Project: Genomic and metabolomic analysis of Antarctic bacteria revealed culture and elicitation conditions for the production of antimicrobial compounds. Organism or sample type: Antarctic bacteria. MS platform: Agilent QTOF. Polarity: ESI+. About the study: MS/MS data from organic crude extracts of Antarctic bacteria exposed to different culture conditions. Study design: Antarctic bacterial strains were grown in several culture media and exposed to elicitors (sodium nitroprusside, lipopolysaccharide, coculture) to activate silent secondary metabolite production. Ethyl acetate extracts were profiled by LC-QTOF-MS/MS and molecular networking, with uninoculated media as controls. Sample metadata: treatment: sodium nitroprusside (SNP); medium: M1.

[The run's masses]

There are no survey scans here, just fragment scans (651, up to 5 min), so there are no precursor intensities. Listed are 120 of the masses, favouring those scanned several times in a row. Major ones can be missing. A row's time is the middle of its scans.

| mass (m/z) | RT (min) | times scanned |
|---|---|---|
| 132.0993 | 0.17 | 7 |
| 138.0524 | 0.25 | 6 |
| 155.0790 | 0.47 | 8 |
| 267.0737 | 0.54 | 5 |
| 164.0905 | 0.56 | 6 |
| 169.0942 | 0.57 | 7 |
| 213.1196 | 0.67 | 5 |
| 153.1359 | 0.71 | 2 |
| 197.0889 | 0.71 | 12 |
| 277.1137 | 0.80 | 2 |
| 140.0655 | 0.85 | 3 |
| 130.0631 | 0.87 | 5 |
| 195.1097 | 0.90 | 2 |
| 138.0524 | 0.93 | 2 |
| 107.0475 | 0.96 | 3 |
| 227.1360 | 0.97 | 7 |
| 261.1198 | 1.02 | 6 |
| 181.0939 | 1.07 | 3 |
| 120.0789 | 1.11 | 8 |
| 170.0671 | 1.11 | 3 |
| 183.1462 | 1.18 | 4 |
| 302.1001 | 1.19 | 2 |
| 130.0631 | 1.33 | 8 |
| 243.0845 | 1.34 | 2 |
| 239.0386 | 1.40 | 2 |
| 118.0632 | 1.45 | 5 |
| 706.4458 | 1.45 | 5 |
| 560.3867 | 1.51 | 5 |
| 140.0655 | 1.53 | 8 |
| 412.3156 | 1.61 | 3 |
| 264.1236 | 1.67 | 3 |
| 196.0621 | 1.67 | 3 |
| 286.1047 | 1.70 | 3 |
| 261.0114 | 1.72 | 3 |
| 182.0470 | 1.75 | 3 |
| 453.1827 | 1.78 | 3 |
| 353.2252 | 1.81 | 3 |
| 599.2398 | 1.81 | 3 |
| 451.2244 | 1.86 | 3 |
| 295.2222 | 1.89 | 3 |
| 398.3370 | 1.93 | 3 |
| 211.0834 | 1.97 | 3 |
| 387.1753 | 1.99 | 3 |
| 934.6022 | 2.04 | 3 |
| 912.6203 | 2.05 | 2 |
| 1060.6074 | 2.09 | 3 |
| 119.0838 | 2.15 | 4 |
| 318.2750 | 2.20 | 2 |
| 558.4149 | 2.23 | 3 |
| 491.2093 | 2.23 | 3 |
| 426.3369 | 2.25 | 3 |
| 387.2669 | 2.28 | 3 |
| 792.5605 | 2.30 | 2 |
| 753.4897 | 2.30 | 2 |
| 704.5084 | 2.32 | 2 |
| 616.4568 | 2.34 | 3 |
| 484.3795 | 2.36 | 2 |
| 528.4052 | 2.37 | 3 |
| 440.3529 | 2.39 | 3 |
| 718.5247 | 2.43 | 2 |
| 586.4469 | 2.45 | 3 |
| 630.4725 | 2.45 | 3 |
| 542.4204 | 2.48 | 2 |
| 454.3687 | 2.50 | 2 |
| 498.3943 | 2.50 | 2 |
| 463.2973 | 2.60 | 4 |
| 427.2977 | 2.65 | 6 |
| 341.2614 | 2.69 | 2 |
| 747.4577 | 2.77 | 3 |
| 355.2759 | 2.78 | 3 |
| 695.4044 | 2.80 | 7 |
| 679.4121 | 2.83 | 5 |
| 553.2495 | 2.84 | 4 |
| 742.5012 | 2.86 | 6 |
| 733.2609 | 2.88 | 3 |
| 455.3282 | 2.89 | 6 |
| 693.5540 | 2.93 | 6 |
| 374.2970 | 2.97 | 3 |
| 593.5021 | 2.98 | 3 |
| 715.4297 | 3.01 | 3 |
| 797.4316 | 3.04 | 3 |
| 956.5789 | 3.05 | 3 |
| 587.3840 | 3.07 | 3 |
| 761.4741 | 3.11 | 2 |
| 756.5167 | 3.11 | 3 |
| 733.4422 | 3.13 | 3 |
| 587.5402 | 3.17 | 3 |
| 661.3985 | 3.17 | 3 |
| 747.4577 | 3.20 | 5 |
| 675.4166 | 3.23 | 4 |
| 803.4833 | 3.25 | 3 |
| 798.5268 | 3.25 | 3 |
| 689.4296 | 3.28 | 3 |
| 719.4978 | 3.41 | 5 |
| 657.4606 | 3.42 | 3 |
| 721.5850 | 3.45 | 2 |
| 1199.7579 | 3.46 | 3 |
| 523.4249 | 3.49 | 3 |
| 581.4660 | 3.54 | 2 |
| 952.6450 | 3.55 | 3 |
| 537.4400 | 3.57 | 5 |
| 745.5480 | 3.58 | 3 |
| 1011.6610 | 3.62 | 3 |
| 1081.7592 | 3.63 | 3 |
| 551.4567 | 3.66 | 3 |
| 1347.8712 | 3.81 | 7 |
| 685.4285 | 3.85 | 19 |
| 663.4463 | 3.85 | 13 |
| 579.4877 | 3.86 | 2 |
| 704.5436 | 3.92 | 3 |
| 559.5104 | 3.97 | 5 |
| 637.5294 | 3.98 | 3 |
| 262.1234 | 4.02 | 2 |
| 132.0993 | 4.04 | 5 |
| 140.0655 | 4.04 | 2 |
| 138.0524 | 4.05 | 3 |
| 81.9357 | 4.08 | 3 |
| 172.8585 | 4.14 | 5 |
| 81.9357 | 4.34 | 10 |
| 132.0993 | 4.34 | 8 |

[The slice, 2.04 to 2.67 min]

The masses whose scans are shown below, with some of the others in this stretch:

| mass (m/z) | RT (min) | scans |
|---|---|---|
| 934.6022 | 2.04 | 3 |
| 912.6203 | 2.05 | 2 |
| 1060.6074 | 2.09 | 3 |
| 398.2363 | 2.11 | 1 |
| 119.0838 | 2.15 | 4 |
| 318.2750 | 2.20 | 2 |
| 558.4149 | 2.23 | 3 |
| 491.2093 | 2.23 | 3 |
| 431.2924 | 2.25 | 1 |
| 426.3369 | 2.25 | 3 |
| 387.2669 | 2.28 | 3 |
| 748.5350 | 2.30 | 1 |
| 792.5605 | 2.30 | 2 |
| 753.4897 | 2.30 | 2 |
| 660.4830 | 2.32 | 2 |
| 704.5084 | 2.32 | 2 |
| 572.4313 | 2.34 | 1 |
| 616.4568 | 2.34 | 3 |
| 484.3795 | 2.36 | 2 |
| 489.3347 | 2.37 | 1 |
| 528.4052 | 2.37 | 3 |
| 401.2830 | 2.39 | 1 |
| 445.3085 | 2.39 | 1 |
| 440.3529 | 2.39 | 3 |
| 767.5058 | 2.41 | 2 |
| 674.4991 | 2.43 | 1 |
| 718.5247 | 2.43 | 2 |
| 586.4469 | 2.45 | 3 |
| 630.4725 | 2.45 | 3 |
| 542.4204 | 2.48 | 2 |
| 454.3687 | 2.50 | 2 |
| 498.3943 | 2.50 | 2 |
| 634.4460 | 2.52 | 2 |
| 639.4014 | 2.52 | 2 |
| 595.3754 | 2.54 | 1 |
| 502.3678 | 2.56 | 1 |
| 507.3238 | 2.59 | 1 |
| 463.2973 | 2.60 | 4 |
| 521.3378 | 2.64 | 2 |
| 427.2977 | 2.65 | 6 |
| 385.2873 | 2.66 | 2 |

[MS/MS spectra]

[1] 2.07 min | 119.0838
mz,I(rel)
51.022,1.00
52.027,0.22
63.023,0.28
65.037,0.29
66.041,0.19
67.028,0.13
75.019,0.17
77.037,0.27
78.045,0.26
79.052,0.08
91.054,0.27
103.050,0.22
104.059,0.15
Ion formula C9H11+; adduct and structure open.
Peaks: 51.022 C4H3+ loss of C5H8 | 63.023 C5H3+ loss of C4H8 | 65.037 C5H5+ loss of C4H6 | 77.037 C6H5+ loss of C3H6 | 91.054 C7H7+ loss of C2H4

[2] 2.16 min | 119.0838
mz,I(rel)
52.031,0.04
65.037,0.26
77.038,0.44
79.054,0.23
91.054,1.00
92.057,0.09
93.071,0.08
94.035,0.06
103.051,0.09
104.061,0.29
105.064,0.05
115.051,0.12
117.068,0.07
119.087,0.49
Ion formula C9H11+; adduct and structure open. Likely class: Benzene and substituted derivatives.
Peaks: 65.037 C5H5+ loss of C4H6 | 77.038 C6H5+ loss of C3H6 | 79.054 C6H7+ loss of C3H4 | 91.054 C7H7+ loss of C2H4 | 93.071 C7H9+ loss of C2H2 | 119.087 C9H11+ (precursor)

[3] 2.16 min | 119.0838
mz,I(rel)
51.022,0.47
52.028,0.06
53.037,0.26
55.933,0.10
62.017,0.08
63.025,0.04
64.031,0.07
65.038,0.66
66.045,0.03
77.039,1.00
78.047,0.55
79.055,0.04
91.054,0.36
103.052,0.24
Ion formula C9H11+; adduct and structure open.
Peaks: 51.022 C4H3+ loss of C5H8 | 65.038 C5H5+ loss of C4H6 | 77.039 C6H5+ loss of C3H6 | 91.054 C7H7+ loss of C2H4

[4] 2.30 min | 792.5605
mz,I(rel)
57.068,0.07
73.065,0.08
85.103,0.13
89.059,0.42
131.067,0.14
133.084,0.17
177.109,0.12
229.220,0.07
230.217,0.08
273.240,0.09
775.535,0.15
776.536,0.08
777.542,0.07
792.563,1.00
Likely formula C38H78O15 ([M+NH4]+, ion C38H82NO15+). Likely class: Organooxygen compounds.
Peaks: 57.068 C4H9+ | 73.065 C4H9O+ | 89.059 C4H9O2+ | 133.084 C6H13O3+ | 273.240 C16H33O3+ | 775.535 C38H79O15+ loss of NH3 | 776.536 C37H78NO15+ loss of CH4 | 792.563 C38H82NO15+ (precursor)
Chance of each structure for C38H78O15 [M+NH4]+: CCCCCCCCCCOCCOCCOCCOCCOCCOCCOCCOCCOCCOCCOCCOCCOCCOCCO, p=49% | other, p=51%

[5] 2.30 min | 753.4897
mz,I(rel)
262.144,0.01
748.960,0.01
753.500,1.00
Ion formula probably C36H74NaO14+. This ion alone may not settle the call.

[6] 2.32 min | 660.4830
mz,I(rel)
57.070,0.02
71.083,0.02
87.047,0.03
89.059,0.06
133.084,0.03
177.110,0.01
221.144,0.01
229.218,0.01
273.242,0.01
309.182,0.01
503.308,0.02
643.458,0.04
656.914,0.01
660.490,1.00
Likely formula C32H66O12 ([M+NH4]+, ion C32H70NO12+). Likely class: Organooxygen compounds.
Peaks: 57.070 C4H9+ | 89.059 C4H9O2+ | 133.084 C6H13O3+ | 177.110 C8H17O4+ | 273.242 C16H33O3+ | 309.182 C21H25O2+ | 503.308 C22H47O12+ | 643.458 C32H67O12+ loss of NH3 | 660.490 C32H70NO12+ (precursor)
Chance of each structure for C32H66O12 [M+NH4]+: CCCCCCCCCCOCCOCCOCCOCCOCCOCCOCCOCCOCCOCCOCCO, p=44% | other, p=56%

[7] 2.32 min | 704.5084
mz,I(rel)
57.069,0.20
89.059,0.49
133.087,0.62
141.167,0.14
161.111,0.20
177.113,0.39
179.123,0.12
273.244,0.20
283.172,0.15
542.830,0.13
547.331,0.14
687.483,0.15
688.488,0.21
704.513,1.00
Ion formula probably C34H74NO13+.
Peaks: 57.069 C4H9+ | 89.059 C4H9O2+ | 177.113 C8H17O4+ | 283.172 C12H27O7+ | 547.331 C24H51O13+ | 687.483 C34H71O13+ loss of NH3 | 688.488 C33H70NO13+ loss of CH4 | 704.513 C34H74NO13+ (precursor)

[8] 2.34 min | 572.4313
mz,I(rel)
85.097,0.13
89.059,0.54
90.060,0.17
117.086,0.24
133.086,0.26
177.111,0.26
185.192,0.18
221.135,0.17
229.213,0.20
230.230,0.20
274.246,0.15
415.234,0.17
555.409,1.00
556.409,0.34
Ion formula probably C28H62NO10+.
Peaks: 89.059 C4H9O2+ | 133.086 C6H13O3+ | 177.111 C8H17O4+ | 555.409 C28H59O10+ loss of NH3 | 556.409 C27H58NO10+ loss of CH4

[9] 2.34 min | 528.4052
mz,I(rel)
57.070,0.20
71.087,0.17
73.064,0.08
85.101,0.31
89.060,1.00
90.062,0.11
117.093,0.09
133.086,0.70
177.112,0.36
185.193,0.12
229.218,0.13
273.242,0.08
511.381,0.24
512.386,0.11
Tentatively CCCCCCCCCCOCCOCCOCCOCCOCCOCCOCCOCCO or a related isomer (C26H54O9, [M+NH4]+). Likely class: Organooxygen compounds.
Peaks: 57.070 C4H9+ | 73.064 C4H9O+ | 85.101 C6H13+ | 89.060 C4H9O2+ | 133.086 C6H13O3+ | 177.112 C8H17O4+ | 273.242 C16H33O3+ | 511.381 C26H55O9+ loss of NH3

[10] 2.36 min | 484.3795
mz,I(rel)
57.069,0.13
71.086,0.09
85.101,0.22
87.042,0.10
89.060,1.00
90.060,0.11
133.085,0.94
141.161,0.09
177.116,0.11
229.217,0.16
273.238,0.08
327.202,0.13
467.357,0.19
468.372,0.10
Tentatively CCCCCCCCCCOCCOCCOCCOCCOCCOCCOCCO or a related isomer (C24H50O8, [M+NH4]+). Likely class: Organooxygen compounds.
Peaks: 57.069 C4H9+ | 71.086 C5H11+ | 85.101 C6H13+ | 89.060 C4H9O2+ | 133.085 C6H13O3+ | 229.217 C14H29O2+ | 327.202 C14H31O8+ | 467.357 C24H51O8+ loss of NH3

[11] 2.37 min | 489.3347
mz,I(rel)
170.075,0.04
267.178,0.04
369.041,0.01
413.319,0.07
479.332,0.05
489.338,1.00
Appears at about the same time as scan 10, and together they fit one molecule, C24H50O8, as [M+NH4]+ there and [M+Na]+ here. Tentatively CCCCCCCCCCOCCOCCOCCOCCOCCOCCOCCO or a related isomer (C24H50O8, [M+Na]+). Likely class: Organooxygen compounds. This ion alone may not settle the call.
Peaks: 267.178 C12H27O6+ | 413.319 C22H46NaO5+ loss of C2H4O3 | 489.338 C24H50NaO8+ (precursor)

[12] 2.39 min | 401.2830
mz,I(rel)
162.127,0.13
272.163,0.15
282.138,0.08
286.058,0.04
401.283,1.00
Ion formula probably C20H42NaO6+. This ion alone may not settle the call.

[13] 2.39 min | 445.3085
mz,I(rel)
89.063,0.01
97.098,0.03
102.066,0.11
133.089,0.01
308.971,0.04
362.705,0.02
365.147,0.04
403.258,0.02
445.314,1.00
Ion formula C22H46NaO7+; adduct and structure open. This ion alone may not settle the call.

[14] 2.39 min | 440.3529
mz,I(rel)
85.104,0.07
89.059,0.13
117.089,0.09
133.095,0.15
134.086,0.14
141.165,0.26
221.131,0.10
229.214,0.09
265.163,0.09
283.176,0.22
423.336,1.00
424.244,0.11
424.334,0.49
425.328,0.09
Ion formula C22H50NO7+; adduct and structure open. This scan alone may not settle the call. Much of the strong signal is not assigned to this ion.

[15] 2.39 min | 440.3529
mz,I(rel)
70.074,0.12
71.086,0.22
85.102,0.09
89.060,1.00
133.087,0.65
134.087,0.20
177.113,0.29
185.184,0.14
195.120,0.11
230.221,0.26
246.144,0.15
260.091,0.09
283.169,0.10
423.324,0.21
Ion formula C22H50NO7+; adduct and structure open. Likely class: Organooxygen compounds.
Peaks: 71.086 C5H11+ | 85.102 C6H13+ | 89.060 C4H9O2+ | 133.087 C6H13O3+

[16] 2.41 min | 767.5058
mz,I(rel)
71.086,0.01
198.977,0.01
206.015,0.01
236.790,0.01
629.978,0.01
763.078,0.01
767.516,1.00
Ion formula probably C37H76NaO14+. This ion alone may not settle the call.

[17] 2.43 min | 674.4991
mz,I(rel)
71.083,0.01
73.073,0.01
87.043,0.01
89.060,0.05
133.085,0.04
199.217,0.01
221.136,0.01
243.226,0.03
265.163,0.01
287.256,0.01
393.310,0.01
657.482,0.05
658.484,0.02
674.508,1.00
Tentatively CCCCCCCCCCCOCCOCCOCCOCCOCCOCCOCCOCCOCCOCCOCCO or a related isomer (C33H68O12, [M+NH4]+). Likely class: Organooxygen compounds.
Peaks: 87.043 C4H7O2+ | 89.060 C4H9O2+ | 133.085 C6H13O3+ | 221.136 C10H21O5+ | 265.163 C12H25O6+ | 287.256 C17H35O3+ | 657.482 C33H69O12+ loss of NH3 | 674.508 C33H72NO12+ (precursor)
Chance of each structure for C33H68O12 [M+NH4]+: CCCCCCCCCCCOCCOCCOCCOCCOCCOCCOCCOCCOCCOCCOCCO, p=40% | other, p=60%

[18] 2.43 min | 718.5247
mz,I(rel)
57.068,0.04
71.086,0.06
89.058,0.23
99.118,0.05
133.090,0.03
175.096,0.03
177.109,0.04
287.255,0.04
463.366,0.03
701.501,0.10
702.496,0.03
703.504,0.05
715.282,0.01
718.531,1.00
Ion formula probably C35H76NO13+. This scan alone may not settle the call.

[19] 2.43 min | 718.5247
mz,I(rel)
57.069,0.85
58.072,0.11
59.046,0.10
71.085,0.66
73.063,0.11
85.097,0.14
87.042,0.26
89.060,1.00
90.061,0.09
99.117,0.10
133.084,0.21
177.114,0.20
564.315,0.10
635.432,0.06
Ion formula C35H76NO13+; adduct and structure open. Likely class: Organooxygen compounds.
Peaks: 57.069 C4H9+ | 71.085 C5H11+ | 89.060 C4H9O2+ | 99.117 C7H15+ | 133.084 C6H13O3+

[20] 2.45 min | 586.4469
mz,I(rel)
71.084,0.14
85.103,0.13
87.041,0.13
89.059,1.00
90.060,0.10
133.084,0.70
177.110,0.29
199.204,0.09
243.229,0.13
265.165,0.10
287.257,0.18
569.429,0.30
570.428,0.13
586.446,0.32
Tentatively CCCCCCCCCCCOCCOCCOCCOCCOCCOCCOCCOCCOCCO or a related isomer (C29H60O10, [M+NH4]+). Likely class: Organooxygen compounds.
Peaks: 71.084 C5H11+ | 89.059 C4H9O2+ | 133.084 C6H13O3+ | 199.204 C13H27O+ | 243.229 C15H31O2+ | 265.165 C12H25O6+ | 287.257 C17H35O3+ | 569.429 C29H61O10+ loss of NH3 | 586.446 C29H64NO10+ (precursor)

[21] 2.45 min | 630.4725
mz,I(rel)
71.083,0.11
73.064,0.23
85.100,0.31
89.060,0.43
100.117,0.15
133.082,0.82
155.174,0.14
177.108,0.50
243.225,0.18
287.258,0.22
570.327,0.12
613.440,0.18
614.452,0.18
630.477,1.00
Ion formula probably C31H68NO11+. This scan alone may not settle the call.

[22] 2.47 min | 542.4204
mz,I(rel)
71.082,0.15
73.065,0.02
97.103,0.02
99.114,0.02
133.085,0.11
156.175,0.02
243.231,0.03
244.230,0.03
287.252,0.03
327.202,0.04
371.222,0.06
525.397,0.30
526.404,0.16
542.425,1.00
Ion formula probably C27H60NO9+. This scan alone may not settle the call.
Peaks: 73.065 C4H9O+ | 133.085 C6H13O3+ | 156.175 C10H22N+ | 243.231 C15H31O2+ | 327.202 C14H31O8+ | 525.397 C27H57O9+ loss of NH3 | 542.425 C27H60NO9+ (precursor)
Chance of each structure for C27H56O9 [M+NH4]+: CCCCCCCCCCCOCCOCCOCCOCCOCCOCCOCCOCCO, p=31% | CCCCCCCCCCCCOCOCCOCCOCCOCCOCCOCCOCCO, p=9% | other, p=60%

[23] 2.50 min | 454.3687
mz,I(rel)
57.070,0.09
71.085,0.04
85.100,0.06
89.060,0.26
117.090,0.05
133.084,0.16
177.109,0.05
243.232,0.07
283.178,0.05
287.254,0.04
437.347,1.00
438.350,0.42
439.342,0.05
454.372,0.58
Likely formula C23H48O7 ([M+NH4]+, ion C23H52NO7+). Likely class: Organooxygen compounds. This scan alone may not settle the call.
Peaks: 57.070 C4H9+ | 85.100 C6H13+ | 89.060 C4H9O2+ | 117.090 C6H13O2+ | 243.232 C15H31O2+ | 437.347 C23H49O7+ loss of NH3 | 454.372 C23H52NO7+ (precursor)
Chance of each structure for C23H48O7 [M+NH4]+: CCCCCCCCCCCOCCOCCOCCOCCOCCOCCO, p=19% | other, p=81%

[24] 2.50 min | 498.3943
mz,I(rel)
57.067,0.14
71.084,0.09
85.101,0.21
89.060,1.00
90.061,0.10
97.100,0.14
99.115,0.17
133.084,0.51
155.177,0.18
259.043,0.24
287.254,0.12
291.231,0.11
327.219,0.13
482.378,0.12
Likely formula C25H52O8 ([M+NH4]+, ion C25H56NO8+). This scan alone may not settle the call.
Peaks: 71.084 C5H11+ | 85.101 C6H13+ | 89.060 C4H9O2+ | 97.100 C7H13+ | 99.115 C7H15+ | 133.084 C6H13O3+
Chance of each structure for C25H52O8 [M+NH4]+: CCCCCCCCCCCOCCOCCOCCOCCOCCOCCOCCO, p=19% | CCCCCCCCCCCCOCC(O)COCCOCCOCCOCCOCCO, p=8% | other, p=73%

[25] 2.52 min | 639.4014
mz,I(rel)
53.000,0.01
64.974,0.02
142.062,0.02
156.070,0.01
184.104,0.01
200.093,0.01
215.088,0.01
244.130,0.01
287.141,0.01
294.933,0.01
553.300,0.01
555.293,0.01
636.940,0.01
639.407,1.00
[M+Na]+ of C33H60O10, probably Nonoxynol-9, CCCCCCCCCc1ccc(OCCOCCOCCOCCOCCOCCOCCOCCOCCO)cc1. This ion alone may not settle the call.
Peaks: 53.000 CH2NaO+ | 215.088 C8H16NaO5+ | 553.300 C27H46NaO10+ loss of C6H14 | 639.407 C33H60NaO10+ (precursor)

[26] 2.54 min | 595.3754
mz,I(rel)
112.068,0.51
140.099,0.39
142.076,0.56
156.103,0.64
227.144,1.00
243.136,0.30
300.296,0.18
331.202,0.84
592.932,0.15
Ion formula probably C31H56NaO9+. This ion alone may not settle the call.

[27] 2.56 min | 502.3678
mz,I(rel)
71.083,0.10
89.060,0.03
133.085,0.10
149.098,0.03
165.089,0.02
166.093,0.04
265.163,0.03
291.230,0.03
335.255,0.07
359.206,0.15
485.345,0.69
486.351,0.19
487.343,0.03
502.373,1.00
Likely formula C27H48O7 ([M+NH4]+, ion C27H52NO7+). This scan alone may not settle the call.
Peaks: 359.206 C18H31O7+ | 485.345 C27H49O7+ loss of NH3 | 502.373 C27H52NO7+ (precursor)
Chance of each structure for C27H48O7 [M+NH4]+: CCCCCCC(C)(C)c1ccc(OCCOCCOCCOCCOCCOCCO)cc1, p=36% | other, p=64%

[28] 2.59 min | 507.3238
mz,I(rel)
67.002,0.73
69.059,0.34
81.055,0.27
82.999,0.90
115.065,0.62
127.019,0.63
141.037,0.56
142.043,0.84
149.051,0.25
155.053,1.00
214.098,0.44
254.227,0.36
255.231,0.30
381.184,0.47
Elutes with scan 27, and together they fit one molecule, C27H48O7, as [M+NH4]+ there and [M+Na]+ here. The ion is then C27H48NaO7+.

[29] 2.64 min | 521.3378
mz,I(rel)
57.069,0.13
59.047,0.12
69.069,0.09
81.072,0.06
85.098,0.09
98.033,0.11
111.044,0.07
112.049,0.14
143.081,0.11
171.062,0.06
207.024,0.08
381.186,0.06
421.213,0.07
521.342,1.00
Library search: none. Formula: undetermined. Low-mass fragments fit 112.049 C4H6N3O+, 98.033 C3H4N3O+, 69.069 C5H9+, 57.069 C4H9+.

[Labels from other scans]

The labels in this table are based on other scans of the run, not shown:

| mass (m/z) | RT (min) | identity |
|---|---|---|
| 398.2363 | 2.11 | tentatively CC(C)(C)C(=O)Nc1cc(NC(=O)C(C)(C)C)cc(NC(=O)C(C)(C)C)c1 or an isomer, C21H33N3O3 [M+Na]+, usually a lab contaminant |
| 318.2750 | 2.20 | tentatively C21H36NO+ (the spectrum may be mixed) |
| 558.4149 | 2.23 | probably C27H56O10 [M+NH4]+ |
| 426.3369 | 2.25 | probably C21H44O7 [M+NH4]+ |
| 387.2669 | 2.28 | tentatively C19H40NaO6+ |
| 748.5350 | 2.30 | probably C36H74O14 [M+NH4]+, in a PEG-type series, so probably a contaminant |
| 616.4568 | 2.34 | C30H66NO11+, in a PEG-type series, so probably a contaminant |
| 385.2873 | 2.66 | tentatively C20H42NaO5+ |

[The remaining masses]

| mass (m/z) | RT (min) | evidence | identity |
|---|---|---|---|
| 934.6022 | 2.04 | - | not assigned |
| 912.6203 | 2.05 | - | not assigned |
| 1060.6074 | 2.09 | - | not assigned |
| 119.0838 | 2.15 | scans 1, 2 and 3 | C9H11+ |
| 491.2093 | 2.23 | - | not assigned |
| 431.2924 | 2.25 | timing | probably [M+Na]+ of the molecule that gives 426.3369 (C21H44O7) |
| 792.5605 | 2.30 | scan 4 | probably C38H78O15 [M+NH4]+, in a PEG-type series, so probably a contaminant |
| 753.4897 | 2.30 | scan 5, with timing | probably [M+Na]+ of the molecule that gives 748.5350 (C36H74O14), in a PEG-type series, so probably a contaminant |
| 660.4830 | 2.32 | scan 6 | probably C32H66O12 [M+NH4]+, in a PEG-type series, so probably a contaminant |
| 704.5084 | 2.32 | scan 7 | tentatively C34H74NO13+, in a PEG-type series, so probably a contaminant |
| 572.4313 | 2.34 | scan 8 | tentatively C28H62NO10+, in a PEG-type series, so probably a contaminant |
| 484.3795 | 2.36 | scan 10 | tentatively CCCCCCCCCCOCCOCCOCCOCCOCCOCCOCCO or an isomer, C24H50O8 [M+NH4]+, usually a lab contaminant |
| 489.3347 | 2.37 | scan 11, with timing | probably [M+Na]+ of the molecule that gives 484.3795 (tentatively CCCCCCCCCCOCCOCCOCCOCCOCCOCCOCCO or an isomer), usually a lab contaminant |
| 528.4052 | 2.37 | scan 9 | tentatively CCCCCCCCCCOCCOCCOCCOCCOCCOCCOCCOCCO or an isomer, C26H54O9 [M+NH4]+, usually a lab contaminant |
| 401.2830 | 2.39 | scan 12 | tentatively C20H42NaO6+ |
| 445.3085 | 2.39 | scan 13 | probably C22H46NaO7+ |
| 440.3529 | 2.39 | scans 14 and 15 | probably C22H50NO7+ (the spectrum may be mixed), in a PEG-type series, so probably a contaminant |
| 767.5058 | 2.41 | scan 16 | tentatively C37H76NaO14+ |
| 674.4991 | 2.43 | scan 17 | tentatively CCCCCCCCCCCOCCOCCOCCOCCOCCOCCOCCOCCOCCOCCOCCO or an isomer, C33H68O12 [M+NH4]+, usually a lab contaminant |
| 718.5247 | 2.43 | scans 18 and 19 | tentatively C35H76NO13+, in a PEG-type series, so probably a contaminant |
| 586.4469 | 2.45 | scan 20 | tentatively CCCCCCCCCCCOCCOCCOCCOCCOCCOCCOCCOCCOCCO or an isomer, C29H60O10 [M+NH4]+, usually a lab contaminant |
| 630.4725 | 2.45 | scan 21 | tentatively C31H68NO11+, in a PEG-type series, so probably a contaminant |
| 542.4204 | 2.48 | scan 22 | tentatively C27H60NO9+, in a PEG-type series, so probably a contaminant |
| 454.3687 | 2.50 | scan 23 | probably C23H48O7 [M+NH4]+, in a PEG-type series, so probably a contaminant |
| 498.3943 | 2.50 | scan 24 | probably C25H52O8 [M+NH4]+, in a PEG-type series, so probably a contaminant |
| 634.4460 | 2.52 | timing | probably [M+NH4]+ of the molecule that gives 639.4014 (likely Nonoxynol-9), usually a lab contaminant |
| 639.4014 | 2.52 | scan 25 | likely Nonoxynol-9, C33H60O10 [M+Na]+, usually a lab contaminant |
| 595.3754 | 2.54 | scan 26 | tentatively C31H56NaO9+ |
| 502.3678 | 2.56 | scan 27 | probably C27H48O7 [M+NH4]+ |
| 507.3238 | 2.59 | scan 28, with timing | probably [M+Na]+ of the molecule that gives 502.3678 (C27H48O7) |
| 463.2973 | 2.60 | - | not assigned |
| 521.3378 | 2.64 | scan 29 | not assigned |
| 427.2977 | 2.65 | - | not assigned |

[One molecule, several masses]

- At 2.25 min, 2 masses probably come from one molecule, C21H44O7: 426.3369 [M+NH4]+ and 431.2924 [M+Na]+.
- At 2.30 min, 2 masses probably come from one molecule, C36H74O14, in a PEG-type series, so probably a contaminant: 748.5350 [M+NH4]+ and 753.4897 [M+Na]+.
- At 2.36 min, 2 masses probably come from one molecule, tentatively CCCCCCCCCCOCCOCCOCCOCCOCCOCCOCCO or an isomer (C24H50O8), usually a lab contaminant: 484.3795 [M+NH4]+ and 489.3347 [M+Na]+.
- At 2.52 min, 2 masses probably come from one molecule, likely Nonoxynol-9 (C33H60O10), usually a lab contaminant: 639.4014 [M+Na]+ and 634.4460 [M+NH4]+.
- At 2.56 min, 2 masses probably come from one molecule, C27H48O7: 502.3678 [M+NH4]+ and 507.3238 [M+Na]+.